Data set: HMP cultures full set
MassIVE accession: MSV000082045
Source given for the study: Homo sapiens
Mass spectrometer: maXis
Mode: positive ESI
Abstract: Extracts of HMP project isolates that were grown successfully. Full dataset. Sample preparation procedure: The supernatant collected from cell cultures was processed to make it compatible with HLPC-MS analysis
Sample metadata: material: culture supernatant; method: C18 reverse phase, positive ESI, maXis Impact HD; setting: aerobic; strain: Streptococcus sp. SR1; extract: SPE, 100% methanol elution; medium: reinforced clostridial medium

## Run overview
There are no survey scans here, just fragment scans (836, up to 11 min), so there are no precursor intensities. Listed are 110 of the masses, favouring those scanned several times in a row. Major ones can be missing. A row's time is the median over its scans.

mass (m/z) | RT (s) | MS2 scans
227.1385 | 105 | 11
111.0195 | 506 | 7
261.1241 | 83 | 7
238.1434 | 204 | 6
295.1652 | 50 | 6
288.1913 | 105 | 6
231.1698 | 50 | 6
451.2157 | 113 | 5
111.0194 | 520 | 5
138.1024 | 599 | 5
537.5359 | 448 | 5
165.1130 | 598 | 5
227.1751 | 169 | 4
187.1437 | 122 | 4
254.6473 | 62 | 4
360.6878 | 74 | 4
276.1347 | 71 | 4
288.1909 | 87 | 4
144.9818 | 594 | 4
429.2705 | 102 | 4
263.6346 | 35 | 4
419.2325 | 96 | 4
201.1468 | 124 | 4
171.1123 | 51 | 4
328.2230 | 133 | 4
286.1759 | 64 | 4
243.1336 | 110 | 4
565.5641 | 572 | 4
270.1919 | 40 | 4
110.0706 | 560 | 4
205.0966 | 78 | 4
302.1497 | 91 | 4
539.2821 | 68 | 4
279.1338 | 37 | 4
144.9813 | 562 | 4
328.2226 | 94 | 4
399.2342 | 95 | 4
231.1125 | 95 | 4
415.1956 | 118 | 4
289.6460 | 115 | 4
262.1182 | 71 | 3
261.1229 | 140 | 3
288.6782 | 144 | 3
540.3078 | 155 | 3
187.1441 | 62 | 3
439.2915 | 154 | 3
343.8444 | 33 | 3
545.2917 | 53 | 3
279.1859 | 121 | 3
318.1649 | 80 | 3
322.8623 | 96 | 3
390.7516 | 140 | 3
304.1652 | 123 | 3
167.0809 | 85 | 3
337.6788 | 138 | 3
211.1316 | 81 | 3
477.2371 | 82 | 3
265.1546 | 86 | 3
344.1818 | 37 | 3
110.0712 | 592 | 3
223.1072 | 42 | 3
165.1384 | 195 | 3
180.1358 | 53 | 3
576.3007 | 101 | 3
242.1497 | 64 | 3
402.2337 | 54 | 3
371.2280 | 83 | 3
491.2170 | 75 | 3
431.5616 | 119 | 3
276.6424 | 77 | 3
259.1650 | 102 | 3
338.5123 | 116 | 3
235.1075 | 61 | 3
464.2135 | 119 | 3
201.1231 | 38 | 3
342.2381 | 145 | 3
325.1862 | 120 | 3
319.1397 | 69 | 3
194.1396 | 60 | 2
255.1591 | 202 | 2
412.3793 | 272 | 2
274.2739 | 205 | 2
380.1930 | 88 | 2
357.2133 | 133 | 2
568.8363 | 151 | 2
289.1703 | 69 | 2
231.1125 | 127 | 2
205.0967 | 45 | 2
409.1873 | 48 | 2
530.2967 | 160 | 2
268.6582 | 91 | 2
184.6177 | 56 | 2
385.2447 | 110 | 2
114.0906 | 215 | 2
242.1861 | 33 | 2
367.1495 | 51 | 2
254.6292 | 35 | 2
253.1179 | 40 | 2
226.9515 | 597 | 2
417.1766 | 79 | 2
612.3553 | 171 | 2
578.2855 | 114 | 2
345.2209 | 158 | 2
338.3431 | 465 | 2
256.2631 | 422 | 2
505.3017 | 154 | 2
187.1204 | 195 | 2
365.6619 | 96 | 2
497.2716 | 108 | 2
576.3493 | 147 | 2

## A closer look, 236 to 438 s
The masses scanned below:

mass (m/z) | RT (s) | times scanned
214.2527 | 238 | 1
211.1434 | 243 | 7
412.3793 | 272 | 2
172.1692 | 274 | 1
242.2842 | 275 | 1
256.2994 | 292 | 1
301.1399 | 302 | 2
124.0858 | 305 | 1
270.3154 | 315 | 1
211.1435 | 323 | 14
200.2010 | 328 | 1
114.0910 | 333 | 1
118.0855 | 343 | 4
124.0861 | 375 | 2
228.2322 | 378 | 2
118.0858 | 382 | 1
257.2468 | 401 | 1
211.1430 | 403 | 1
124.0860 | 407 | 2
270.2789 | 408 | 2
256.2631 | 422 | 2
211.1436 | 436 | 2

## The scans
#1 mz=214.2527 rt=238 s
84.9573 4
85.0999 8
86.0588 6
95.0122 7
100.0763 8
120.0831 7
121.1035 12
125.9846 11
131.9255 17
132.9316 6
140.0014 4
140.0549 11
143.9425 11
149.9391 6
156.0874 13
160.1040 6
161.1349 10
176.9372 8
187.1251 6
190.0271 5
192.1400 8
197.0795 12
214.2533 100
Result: The ion is C14H32N+.

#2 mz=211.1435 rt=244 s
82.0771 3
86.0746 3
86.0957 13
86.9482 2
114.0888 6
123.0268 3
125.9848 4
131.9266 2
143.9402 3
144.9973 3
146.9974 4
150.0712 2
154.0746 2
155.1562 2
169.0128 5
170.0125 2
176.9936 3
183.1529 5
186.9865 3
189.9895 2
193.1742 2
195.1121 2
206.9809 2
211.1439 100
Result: Tentatively Cyclo(proline-leucine), CC(C)CC1NC(=O)C2CCCN2C1=O or a related isomer (C11H18N2O2, [M+H]+).

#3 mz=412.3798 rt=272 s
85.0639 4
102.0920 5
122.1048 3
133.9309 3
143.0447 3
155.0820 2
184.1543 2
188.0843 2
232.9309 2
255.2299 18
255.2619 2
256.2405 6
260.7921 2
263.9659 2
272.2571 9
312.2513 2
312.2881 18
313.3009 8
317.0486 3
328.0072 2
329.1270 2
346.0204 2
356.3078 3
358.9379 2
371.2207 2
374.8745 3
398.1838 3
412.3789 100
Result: Best ion formula, uncertain: C25H50NO3+.

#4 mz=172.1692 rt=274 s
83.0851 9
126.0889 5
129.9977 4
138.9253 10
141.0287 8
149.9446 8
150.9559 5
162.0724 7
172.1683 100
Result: Best ion formula, uncertain: C10H22NO+.

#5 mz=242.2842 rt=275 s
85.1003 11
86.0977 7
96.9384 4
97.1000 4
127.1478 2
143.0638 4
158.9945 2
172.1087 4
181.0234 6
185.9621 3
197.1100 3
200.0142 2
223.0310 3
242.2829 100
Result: The ion is C16H36N+.

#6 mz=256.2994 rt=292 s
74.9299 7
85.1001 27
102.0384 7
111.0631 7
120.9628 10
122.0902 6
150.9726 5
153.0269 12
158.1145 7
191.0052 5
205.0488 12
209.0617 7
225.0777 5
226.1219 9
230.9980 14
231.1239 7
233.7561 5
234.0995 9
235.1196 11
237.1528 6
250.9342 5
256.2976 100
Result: Best ion formula, uncertain: C17H38N+.

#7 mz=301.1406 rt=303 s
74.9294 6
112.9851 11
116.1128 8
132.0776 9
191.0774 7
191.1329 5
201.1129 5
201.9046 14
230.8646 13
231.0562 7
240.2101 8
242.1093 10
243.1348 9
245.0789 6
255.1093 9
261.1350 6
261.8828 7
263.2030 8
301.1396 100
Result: Best ion formula, uncertain: C16H22NaO4+. A better scan would help confirm this.

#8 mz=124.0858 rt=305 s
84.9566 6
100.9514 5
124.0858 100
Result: Best ion formula, uncertain: C6H10N3+. A better scan would help confirm this.

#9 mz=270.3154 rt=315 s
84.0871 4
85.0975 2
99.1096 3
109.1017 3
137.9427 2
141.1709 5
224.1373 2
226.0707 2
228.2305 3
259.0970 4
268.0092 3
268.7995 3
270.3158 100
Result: The ion is C18H40N+.

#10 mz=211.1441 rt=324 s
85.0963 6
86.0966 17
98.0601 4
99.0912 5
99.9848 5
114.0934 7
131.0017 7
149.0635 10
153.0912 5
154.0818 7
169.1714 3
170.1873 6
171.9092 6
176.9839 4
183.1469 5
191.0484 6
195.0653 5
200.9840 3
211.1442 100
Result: Ion C11H19N2O2+, likely [M+H]+ of C11H18N2O2; structure open.

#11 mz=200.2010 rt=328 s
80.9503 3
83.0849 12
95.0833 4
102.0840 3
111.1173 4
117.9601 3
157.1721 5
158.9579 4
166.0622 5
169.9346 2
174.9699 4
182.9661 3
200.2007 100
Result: Best ion formula, uncertain: C12H26NO+.

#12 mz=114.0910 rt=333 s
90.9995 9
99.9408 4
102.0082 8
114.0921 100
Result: The ion is C6H12NO+.

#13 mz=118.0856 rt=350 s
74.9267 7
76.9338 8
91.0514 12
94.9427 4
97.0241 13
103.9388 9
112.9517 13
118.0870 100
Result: Best ion formula, uncertain: C5H12NO2+.

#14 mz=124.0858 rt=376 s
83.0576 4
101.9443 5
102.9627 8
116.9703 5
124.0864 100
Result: Best ion formula, uncertain: C6H10N3+. A better scan would help confirm this.

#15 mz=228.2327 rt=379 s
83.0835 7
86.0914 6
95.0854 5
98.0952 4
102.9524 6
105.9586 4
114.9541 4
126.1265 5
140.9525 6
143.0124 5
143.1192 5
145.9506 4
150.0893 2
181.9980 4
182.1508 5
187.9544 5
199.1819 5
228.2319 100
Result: Best ion formula, uncertain: C14H30NO+.

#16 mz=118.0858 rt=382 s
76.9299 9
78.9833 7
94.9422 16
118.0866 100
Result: Best ion formula, uncertain: C5H12NO2+.

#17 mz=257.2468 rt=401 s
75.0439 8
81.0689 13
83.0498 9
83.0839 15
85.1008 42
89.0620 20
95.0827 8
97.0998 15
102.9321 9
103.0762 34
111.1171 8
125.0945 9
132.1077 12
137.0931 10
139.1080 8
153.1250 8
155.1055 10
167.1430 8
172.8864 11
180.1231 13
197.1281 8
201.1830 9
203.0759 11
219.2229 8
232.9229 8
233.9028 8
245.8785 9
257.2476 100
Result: The ion is C16H33O2+.

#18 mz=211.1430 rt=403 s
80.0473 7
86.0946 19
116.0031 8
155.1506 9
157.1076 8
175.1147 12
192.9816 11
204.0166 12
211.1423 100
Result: The ion is C11H19N2O2+. A better scan would help confirm this.

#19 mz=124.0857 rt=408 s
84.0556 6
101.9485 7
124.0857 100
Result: Likely inorganic or metal-containing ion. A better scan would help confirm this. (p = 0.60)

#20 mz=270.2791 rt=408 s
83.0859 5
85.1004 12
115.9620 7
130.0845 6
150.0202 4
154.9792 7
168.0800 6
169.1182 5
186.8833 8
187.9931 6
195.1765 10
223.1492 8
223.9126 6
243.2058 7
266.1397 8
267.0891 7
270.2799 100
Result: Best ion formula, uncertain: C17H36NO+.

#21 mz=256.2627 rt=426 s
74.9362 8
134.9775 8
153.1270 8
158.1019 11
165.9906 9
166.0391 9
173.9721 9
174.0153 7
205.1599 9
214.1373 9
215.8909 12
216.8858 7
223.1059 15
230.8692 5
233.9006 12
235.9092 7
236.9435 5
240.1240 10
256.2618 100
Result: The ion is C16H34NO+. A better scan would help confirm this.

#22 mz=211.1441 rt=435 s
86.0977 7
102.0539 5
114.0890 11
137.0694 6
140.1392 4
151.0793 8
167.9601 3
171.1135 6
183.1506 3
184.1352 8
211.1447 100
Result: The ion is C11H19N2O2+. A better scan would help confirm this.

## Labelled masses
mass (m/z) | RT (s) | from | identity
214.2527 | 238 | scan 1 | probably C14H32N+
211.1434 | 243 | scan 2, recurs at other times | tentatively Cyclo(proline-leucine) or an isomer, C11H18N2O2 [M+H]+ (perhaps background, or a peak's tail)
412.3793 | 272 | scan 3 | tentatively C25H50NO3+
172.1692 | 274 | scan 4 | tentatively C10H22NO+
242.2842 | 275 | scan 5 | probably C16H36N+
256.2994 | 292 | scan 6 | tentatively C17H38N+
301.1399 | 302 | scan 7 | tentatively C16H22NaO4+
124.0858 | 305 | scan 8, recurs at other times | tentatively C6H10N3+ (perhaps background, or a peak's tail)
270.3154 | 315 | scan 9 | probably C18H40N+
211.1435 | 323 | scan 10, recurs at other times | probably C11H18N2O2 [M+H]+ (perhaps background, or a peak's tail)
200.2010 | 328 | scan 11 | tentatively C12H26NO+
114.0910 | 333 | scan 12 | probably C6H12NO+
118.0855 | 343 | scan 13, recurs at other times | tentatively C5H12NO2+ (perhaps background, or a peak's tail)
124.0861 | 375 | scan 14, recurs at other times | tentatively C6H10N3+ (perhaps background, or a peak's tail)
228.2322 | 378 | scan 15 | tentatively C14H30NO+
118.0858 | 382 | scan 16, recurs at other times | tentatively C5H12NO2+ (perhaps background, or a peak's tail)
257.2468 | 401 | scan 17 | probably C16H33O2+
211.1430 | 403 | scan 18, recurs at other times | probably C11H19N2O2+ (perhaps background, or a peak's tail)
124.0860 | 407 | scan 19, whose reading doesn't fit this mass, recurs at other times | unassigned (perhaps background, or a peak's tail)
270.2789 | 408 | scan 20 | tentatively C17H36NO+
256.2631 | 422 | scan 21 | probably C16H34NO+
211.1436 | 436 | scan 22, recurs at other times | probably C11H19N2O2+ (perhaps background, or a peak's tail)